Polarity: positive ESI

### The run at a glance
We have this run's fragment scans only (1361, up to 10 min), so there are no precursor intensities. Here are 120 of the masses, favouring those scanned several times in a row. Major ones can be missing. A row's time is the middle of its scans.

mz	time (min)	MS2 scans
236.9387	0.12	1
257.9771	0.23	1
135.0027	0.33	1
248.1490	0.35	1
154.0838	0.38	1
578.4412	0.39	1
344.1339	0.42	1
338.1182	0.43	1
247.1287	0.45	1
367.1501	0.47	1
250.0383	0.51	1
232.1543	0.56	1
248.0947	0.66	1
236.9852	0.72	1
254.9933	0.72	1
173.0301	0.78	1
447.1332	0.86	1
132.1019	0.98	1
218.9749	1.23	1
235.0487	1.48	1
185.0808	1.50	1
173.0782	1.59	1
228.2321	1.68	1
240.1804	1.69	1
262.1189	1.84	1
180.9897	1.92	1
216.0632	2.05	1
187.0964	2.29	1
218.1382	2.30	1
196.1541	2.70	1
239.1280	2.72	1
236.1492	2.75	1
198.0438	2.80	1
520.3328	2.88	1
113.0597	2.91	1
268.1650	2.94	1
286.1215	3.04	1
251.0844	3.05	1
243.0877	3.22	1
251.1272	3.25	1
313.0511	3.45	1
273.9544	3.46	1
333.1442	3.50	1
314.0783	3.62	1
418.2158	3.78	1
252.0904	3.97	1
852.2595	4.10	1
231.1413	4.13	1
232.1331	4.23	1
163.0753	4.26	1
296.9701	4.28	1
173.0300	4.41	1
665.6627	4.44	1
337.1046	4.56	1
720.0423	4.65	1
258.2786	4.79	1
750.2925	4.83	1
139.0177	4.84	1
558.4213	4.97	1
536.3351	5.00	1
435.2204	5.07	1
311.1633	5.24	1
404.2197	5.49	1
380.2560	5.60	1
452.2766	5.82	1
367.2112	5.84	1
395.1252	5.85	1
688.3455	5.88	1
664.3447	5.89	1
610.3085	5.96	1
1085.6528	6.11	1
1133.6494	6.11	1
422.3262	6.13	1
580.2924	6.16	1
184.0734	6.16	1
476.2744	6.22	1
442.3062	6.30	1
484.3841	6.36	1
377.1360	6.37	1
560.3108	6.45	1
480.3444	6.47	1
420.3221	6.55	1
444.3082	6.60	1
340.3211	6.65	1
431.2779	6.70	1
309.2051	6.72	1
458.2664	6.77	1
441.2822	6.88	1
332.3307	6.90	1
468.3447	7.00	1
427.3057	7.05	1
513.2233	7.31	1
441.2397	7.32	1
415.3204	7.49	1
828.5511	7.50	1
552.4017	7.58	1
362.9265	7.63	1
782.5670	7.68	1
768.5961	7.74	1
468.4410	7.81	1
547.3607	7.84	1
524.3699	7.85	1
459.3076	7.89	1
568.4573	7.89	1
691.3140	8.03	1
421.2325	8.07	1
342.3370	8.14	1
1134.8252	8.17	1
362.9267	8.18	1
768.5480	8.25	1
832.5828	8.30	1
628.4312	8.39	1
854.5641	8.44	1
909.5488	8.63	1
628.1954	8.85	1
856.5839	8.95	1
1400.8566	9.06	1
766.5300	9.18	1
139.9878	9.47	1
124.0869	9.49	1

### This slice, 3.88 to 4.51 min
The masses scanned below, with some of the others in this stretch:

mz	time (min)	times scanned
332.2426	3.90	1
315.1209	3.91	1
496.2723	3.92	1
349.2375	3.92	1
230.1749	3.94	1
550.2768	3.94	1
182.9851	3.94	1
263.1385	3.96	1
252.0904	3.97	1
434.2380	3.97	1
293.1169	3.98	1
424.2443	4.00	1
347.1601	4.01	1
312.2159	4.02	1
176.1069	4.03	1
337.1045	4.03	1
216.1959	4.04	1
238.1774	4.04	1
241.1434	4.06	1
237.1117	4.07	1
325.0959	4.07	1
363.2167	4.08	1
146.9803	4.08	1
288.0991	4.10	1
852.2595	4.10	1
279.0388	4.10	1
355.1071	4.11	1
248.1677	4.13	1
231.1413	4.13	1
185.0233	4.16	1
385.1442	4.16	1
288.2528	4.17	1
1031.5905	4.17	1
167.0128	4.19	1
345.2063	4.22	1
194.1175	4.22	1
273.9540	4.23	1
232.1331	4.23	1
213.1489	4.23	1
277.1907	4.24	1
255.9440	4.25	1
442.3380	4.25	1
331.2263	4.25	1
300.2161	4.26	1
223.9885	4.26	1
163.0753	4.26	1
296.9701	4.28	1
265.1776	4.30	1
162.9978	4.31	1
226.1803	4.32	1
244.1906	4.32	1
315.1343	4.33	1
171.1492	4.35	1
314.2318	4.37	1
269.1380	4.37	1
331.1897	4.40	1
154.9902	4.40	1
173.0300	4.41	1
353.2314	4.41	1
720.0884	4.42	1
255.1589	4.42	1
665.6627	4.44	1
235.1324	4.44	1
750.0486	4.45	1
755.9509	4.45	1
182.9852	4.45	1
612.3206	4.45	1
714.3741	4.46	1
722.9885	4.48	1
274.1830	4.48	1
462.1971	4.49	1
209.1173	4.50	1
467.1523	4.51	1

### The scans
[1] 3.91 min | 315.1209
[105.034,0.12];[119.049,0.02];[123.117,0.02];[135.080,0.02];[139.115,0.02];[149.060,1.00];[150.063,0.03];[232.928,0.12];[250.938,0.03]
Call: [M+H]+ of C18H18O5, probably Diethylene glycol dibenzoate, O=C(OCCOCCOC(=O)c1ccccc1)c1ccccc1. (p = 0.83).
Candidates for C18H18O5 [M+H]+, with the chance of each: Diethylene glycol dibenzoate, O=C(OCCOCCOC(=O)c1ccccc1)c1ccccc1 0.83; something else 0.17

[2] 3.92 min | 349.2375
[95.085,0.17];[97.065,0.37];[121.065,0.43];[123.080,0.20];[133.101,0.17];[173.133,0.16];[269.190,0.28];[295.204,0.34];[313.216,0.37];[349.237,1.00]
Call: Losses from the precursor: 2 H2O to 313.216. [M+H]+ of C21H32O4; best candidate, uncertain: 20beta-dihydrocorticosterone, CC12CCC(=O)C=C1CCC1C2C(O)CC2(C)C(C(O)CO)CCC12. (p = 0.53).
Candidates for C21H32O4 [M+H]+, with the chance of each: 20beta-dihydrocorticosterone, CC12CCC(=O)C=C1CCC1C2C(O)CC2(C)C(C(O)CO)CCC12 0.53; CC12CCC3C(CCC4=CC(=O)CC(O)C43C)C1CCC2C(O)CO 0.05; something else 0.42

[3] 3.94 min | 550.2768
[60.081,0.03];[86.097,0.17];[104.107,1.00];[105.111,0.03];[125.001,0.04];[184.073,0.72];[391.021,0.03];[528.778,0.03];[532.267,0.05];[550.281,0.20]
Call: Fragments with one fitting formula: 104.107 C5H14NO+, 86.097 C5H12N+. Commonly read as 104.107 (choline), though other structures fit. Tentative formulas, best first: C27H45KNO8+, score 0.08.

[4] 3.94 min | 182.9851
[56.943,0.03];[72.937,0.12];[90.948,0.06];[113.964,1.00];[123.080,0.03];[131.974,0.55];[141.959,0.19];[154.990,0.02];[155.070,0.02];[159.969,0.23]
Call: Likely inorganic or metal-containing ion. (p = 0.80)

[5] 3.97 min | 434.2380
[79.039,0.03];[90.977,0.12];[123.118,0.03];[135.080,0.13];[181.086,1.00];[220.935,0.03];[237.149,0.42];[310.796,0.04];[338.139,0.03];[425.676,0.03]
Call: Ion C20H36NO9+, likely [M+NH4]+ of C20H32O9; structure open. (p = 0.72)

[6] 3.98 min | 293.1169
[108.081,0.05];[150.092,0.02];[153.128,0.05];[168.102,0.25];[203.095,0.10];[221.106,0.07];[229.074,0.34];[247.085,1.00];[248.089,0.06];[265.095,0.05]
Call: Fragments with one fitting formula: 153.128 C10H17O+, 108.081 C7H10N+.

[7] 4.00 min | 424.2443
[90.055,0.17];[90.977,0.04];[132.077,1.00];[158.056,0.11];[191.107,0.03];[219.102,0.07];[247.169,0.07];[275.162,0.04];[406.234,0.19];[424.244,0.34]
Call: Ion formula probably C21H34N3O6+. (p = 0.74) Class: Carboxylic acids and derivatives.

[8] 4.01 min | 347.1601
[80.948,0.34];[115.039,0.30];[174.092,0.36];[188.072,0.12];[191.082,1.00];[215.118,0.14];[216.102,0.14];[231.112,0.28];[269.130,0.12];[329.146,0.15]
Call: Losses from the precursor: C5H8O4 to 215.118. Ion C18H23N2O5+, likely [M+H]+ of C18H22N2O5; structure open. This scan alone may not settle the call. (p = 0.80)

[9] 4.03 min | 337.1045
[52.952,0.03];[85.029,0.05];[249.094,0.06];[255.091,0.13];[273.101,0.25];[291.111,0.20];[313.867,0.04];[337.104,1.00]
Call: The ion is C18H18NaO5+. Another ion of the same compound would help confirm this.

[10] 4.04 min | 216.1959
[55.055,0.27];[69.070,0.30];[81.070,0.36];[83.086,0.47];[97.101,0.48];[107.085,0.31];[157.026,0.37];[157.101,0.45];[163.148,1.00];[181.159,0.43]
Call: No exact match. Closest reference: 12-Hydroxy lauric acid, O=C(O)CCCCCCCCCCCO ([M+H]+ 217.1798), shifted by -0.9840 (+HN -O). Formula C12H25NO2, [M+H]+. Probably O replaced by NH (such as acid to amide); the site is not known. The formula is firmer than the structure.

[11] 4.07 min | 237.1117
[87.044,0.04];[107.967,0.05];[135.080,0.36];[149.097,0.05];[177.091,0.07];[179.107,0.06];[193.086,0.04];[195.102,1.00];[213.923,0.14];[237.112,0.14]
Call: Ion C13H17O4+, likely [M+H]+ of C13H16O4; structure open. (p = 0.86)

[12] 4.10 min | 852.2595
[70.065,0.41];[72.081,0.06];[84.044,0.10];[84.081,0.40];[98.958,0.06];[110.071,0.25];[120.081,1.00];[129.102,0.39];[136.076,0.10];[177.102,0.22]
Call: Fragments with one fitting formula: 129.102 C6H13N2O+, 120.081 C8H10N+, 110.071 C5H8N3+, 84.081 C5H10N+, 70.065 C4H8N+. Commonly read as 120.081 (phenylalanine immonium), 110.071 (histidine immonium), 84.081 (lysine or pipecolate immonium), though other structures fit.

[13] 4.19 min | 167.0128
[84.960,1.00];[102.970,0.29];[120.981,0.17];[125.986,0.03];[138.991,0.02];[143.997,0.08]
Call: Likely inorganic or metal-containing ion. (p = 0.80)

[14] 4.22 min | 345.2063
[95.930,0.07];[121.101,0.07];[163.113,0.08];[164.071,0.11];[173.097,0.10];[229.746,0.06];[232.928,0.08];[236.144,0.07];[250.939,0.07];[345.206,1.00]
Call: The ion is C21H29O4+. This scan alone may not settle the call.

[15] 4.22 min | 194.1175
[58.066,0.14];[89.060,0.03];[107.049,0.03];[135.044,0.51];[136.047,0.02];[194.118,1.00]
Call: Losses from the precursor: C3H9N to 135.044. [M]+ of C11H16NO2; best candidate, uncertain: (4-carboxyphenyl)methyl-trimethylazanium, C[N+](C)(C)Cc1ccc(C(=O)O)cc1. (p = 0.58).
Candidates for C11H16NO2 [M]+, with the chance of each: (4-carboxyphenyl)methyl-trimethylazanium, C[N+](C)(C)Cc1ccc(C(=O)O)cc1 0.58; (3-carboxyphenyl)methyl-trimethylazanium, C[N+](C)(C)Cc1cccc(C(=O)O)c1 0.06; something else 0.36

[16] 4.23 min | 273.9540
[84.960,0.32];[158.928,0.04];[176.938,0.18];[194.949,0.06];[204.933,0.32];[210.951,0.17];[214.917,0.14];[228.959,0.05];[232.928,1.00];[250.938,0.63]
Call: Likely inorganic or metal-containing ion. (p = 0.80)

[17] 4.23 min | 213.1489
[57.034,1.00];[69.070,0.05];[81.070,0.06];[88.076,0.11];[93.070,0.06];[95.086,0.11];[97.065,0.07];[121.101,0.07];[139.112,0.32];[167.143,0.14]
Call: Losses from the precursor: CH2O2 to 167.143. Ion C12H21O3+, likely [M+H]+ of C12H20O3; structure open. (p = 0.78)

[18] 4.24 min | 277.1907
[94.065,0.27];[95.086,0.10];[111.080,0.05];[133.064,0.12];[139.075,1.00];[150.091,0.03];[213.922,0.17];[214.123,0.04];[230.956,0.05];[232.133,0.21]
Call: Losses from the precursor: C2H7N to 232.133. Fragments with one fitting formula: 111.080 C7H11O+, 95.086 C7H11+, 94.065 C6H8N+. Tentative formulas, best first: C16H25N2O2+, score 0.86. If right, neutral C16H24N2O2, [M+H]+.

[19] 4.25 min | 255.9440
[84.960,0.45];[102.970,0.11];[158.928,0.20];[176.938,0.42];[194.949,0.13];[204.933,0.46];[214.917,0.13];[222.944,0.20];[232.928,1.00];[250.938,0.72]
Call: Likely inorganic or metal-containing ion. (p = 0.80)

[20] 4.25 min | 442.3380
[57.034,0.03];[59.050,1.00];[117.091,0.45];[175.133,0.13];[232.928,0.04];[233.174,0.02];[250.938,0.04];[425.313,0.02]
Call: [M+NH4]+ of C21H44O8, probably PPG (7), CC(O)COC(C)COC(C)COC(C)COC(C)COC(C)COC(C)CO. (p = 0.86). Class: Organooxygen compounds.
Candidates for C21H44O8 [M+NH4]+, with the chance of each: PPG (7), CC(O)COC(C)COC(C)COC(C)COC(C)COC(C)COC(C)CO 0.86; CC(O)COCC(C)OCC(C)OCC(C)OCC(C)OCC(C)OCC(C)O 0.03; something else 0.11

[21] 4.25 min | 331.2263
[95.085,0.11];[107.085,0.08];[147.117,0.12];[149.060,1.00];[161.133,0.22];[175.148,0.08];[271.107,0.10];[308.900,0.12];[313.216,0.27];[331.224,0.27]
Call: The ion is C21H31O3+. (p = 0.99)

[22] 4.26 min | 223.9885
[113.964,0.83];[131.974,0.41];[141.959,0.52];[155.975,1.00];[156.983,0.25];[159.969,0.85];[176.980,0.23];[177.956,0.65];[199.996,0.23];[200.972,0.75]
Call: Likely inorganic or metal-containing ion. (p = 0.80)

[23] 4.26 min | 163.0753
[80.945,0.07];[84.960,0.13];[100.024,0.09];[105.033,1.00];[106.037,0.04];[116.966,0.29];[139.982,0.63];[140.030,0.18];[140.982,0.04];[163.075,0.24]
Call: The ion is C10H11O2+.

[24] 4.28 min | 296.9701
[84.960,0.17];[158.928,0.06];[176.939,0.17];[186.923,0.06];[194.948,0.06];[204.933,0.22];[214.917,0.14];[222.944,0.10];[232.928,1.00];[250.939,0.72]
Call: Likely inorganic or metal-containing ion. (p = 0.80)

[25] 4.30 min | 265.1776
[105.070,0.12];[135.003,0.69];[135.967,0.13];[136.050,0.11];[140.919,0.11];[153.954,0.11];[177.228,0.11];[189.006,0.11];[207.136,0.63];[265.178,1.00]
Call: Ion formula probably C19H22N+. The selected precursor is its M+1 isotope peak.

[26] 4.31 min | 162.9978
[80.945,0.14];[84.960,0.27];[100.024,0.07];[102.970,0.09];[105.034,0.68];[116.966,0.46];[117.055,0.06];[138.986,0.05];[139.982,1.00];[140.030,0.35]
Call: Likely inorganic or metal-containing ion. This scan alone may not settle the call. (p = 0.72)

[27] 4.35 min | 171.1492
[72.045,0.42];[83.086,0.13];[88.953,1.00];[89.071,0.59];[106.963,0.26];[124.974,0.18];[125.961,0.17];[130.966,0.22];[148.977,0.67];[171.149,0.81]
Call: Ion C9H19N2O+, likely [M+H]+ of C9H18N2O; structure open. Some main peaks are unassigned, so the spectrum may be mixed.

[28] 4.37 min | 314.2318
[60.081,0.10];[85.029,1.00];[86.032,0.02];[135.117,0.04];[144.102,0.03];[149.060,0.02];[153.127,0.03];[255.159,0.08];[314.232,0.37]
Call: CAR 10:1, C17H32NO4, [M]+ (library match).

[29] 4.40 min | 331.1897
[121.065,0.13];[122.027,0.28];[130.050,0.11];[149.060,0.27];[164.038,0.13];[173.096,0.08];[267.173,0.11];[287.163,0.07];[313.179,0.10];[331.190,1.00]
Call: Losses from the precursor: H2O to 313.179, CH2O2 + H2O to 267.173. Ion C20H27O4+, likely [M+H]+ of C20H26O4; structure open. (p = 0.91).
Candidates for C20H26O4 [M+H]+, with the chance of each: CC12CCC(=O)C=C1CCC1C2C(=O)CC2(C)C(C(=O)O)CCC12 (in silico) 0.17; CC12C=CC(=O)CC1=CCC1C2CCC2(C)C1CCC2(O)C(=O)O 0.04; something else 0.79

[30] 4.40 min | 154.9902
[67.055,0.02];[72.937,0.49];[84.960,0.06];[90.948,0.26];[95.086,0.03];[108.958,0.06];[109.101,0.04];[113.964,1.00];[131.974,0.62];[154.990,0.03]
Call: Likely inorganic or metal-containing ion. (p = 0.80)

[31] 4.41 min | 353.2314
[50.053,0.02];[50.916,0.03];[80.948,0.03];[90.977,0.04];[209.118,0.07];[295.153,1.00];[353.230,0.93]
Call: Ion formula probably C20H33O5+. This scan alone may not settle the call. (p = 0.86)

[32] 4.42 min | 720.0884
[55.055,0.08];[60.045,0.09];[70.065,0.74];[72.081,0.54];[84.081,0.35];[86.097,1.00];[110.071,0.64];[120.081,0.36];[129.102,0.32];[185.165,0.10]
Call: Fragments with one fitting formula: 120.081 C8H10N+, 110.071 C5H8N3+, 86.097 C5H12N+, 72.081 C4H10N+, 70.065 C4H8N+. Commonly read as 120.081 (phenylalanine immonium), 110.071 (histidine immonium), 86.097 (leucine or isoleucine immonium), though other structures fit.

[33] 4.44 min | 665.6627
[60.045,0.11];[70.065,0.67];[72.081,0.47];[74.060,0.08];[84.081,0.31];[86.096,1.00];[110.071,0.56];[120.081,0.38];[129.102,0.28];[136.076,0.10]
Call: Fragments with one fitting formula: 120.081 C8H10N+, 110.071 C5H8N3+, 86.096 C5H12N+, 72.081 C4H10N+, 70.065 C4H8N+. Commonly read as 120.081 (phenylalanine immonium), 110.071 (histidine immonium), 86.096 (leucine or isoleucine immonium), though other structures fit.

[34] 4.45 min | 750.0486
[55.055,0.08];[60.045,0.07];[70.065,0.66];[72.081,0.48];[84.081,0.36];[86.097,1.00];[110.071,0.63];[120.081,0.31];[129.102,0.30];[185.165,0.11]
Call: Fragments with one fitting formula: 110.071 C5H8N3+, 86.097 C5H12N+, 84.081 C5H10N+, 72.081 C4H10N+, 70.065 C4H8N+. Commonly read as 110.071 (histidine immonium), 86.097 (leucine or isoleucine immonium), 84.081 (lysine or pipecolate immonium), though other structures fit.

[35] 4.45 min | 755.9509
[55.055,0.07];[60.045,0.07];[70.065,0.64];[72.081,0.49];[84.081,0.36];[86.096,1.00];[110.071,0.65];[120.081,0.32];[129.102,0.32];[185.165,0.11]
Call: Fragments with one fitting formula: 110.071 C5H8N3+, 86.096 C5H12N+, 84.081 C5H10N+, 72.081 C4H10N+, 70.065 C4H8N+. Commonly read as 110.071 (histidine immonium), 86.096 (leucine or isoleucine immonium), 84.081 (lysine or pipecolate immonium), though other structures fit.

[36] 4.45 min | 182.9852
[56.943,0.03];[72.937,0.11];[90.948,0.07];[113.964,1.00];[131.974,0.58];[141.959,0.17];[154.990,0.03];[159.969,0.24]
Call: Likely inorganic or metal-containing ion. (p = 0.80)

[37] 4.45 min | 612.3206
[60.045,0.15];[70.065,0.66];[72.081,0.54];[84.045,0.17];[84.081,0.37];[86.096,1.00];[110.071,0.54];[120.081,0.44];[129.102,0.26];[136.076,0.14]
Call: Fragments with one fitting formula: 120.081 C8H10N+, 110.071 C5H8N3+, 86.096 C5H12N+, 72.081 C4H10N+, 70.065 C4H8N+. Commonly read as 120.081 (phenylalanine immonium), 110.071 (histidine immonium), 86.096 (leucine or isoleucine immonium), though other structures fit.

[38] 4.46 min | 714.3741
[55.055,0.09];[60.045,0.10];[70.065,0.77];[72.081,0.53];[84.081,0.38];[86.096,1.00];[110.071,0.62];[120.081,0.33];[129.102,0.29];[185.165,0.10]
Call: Fragments with one fitting formula: 110.071 C5H8N3+, 86.096 C5H12N+, 84.081 C5H10N+, 72.081 C4H10N+, 70.065 C4H8N+. Commonly read as 110.071 (histidine immonium), 86.096 (leucine or isoleucine immonium), 84.081 (lysine or pipecolate immonium), though other structures fit. Tentative formulas, best first: C41H52N3O8+, score 0.10.

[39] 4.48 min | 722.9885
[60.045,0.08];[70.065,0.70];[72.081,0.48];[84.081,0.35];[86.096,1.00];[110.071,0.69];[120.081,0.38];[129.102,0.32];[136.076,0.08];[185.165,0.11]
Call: Fragments with one fitting formula: 120.081 C8H10N+, 110.071 C5H8N3+, 86.096 C5H12N+, 72.081 C4H10N+, 70.065 C4H8N+. Commonly read as 120.081 (phenylalanine immonium), 110.071 (histidine immonium), 86.096 (leucine or isoleucine immonium), though other structures fit.

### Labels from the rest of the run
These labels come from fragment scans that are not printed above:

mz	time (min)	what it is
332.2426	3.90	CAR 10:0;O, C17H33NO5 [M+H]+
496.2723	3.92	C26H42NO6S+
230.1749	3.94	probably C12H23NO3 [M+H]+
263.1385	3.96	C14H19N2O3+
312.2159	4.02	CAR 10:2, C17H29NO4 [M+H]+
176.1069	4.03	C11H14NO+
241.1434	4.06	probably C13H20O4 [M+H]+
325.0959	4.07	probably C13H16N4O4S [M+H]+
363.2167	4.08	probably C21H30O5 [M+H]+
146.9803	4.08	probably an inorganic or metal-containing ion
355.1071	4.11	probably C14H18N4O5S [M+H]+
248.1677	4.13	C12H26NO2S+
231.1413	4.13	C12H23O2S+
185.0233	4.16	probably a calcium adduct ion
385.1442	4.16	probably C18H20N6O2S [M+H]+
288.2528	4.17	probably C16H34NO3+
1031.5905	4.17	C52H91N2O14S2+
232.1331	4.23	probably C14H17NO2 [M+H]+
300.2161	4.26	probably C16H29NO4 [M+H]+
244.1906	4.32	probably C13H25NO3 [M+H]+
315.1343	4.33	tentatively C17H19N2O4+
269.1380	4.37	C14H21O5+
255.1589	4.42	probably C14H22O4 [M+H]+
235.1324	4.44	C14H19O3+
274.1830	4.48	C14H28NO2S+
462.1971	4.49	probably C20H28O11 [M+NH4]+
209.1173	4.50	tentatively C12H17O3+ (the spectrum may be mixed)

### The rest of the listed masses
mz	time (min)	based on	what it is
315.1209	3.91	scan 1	likely Diethylene glycol dibenzoate, C18H18O5 [M+H]+, usually a lab contaminant
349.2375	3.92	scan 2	tentatively 20beta-dihydrocorticosterone, C21H32O4 [M+H]+
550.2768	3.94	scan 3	unknown
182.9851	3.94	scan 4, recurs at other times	probably an inorganic or metal-containing ion (perhaps background, or a peak's tail)
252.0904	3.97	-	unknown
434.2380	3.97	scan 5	probably C20H32O9 [M+NH4]+
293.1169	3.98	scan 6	unknown
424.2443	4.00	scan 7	tentatively C21H34N3O6+
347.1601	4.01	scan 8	probably C18H22N2O5 [M+H]+
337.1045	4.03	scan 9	probably C18H18NaO5+
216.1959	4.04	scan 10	probably C12H25NO2 [M+H]+
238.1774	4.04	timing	probably [M+Na]+ of the molecule that gives 216.1959 (C12H25NO2)
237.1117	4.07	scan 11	probably C13H16O4 [M+H]+
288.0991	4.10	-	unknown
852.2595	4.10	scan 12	unknown
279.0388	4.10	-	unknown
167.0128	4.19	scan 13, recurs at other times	probably an inorganic or metal-containing ion (perhaps background, or a peak's tail)
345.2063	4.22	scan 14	probably C21H29O4+
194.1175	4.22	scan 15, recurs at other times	tentatively (4-carboxyphenyl)methyl-trimethylazanium, C11H16NO2 [M]+, usually a lab contaminant (perhaps background, or a peak's tail)
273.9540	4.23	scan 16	probably an inorganic or metal-containing ion
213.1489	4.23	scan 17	probably C12H20O3 [M+H]+
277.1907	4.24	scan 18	unknown
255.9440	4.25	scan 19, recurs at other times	probably an inorganic or metal-containing ion (perhaps background, or a peak's tail)
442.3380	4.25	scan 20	likely PPG (7), C21H44O8 [M+NH4]+, usually a lab contaminant
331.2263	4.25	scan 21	C21H31O3+
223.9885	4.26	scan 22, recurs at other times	probably an inorganic or metal-containing ion (perhaps background, or a peak's tail)
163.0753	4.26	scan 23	probably C10H11O2+
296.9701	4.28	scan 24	probably an inorganic or metal-containing ion
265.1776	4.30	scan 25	perhaps an isotope peak of C19H22N+
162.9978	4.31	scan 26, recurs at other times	probably an inorganic or metal-containing ion (perhaps background, or a peak's tail)
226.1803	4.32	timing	probably [M+H-H2O]+ of the molecule that gives 244.1906 (C13H25NO3)
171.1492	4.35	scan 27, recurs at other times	probably C9H18N2O [M+H]+ (the spectrum may be mixed) (perhaps background, or a peak's tail)
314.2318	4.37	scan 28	putatively CAR 10:1, C17H32NO4 [M]+
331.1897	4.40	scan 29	probably C20H26O4 [M+H]+
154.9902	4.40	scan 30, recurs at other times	probably an inorganic or metal-containing ion (perhaps background, or a peak's tail)
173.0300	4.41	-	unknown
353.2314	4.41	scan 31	tentatively C20H33O5+
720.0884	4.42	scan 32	unknown
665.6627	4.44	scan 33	unknown
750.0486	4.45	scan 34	unknown
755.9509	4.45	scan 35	unknown
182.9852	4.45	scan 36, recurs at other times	probably an inorganic or metal-containing ion (perhaps background, or a peak's tail)
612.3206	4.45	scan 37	unknown
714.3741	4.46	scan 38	unknown
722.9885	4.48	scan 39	unknown
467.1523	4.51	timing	probably [M+Na]+ of the molecule that gives 462.1971 (C20H28O11)

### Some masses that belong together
- At 4.04 min, 2 masses probably come from one molecule, C12H25NO2: 216.1959 [M+H]+ and 238.1774 [M+Na]+.
- At 4.32 min, 2 masses probably come from one molecule, C13H25NO3: 244.1906 [M+H]+ and 226.1803 [M+H-H2O]+.
- At 4.49 min, 2 masses probably come from one molecule, C20H28O11: 462.1971 [M+NH4]+ and 467.1523 [M+Na]+.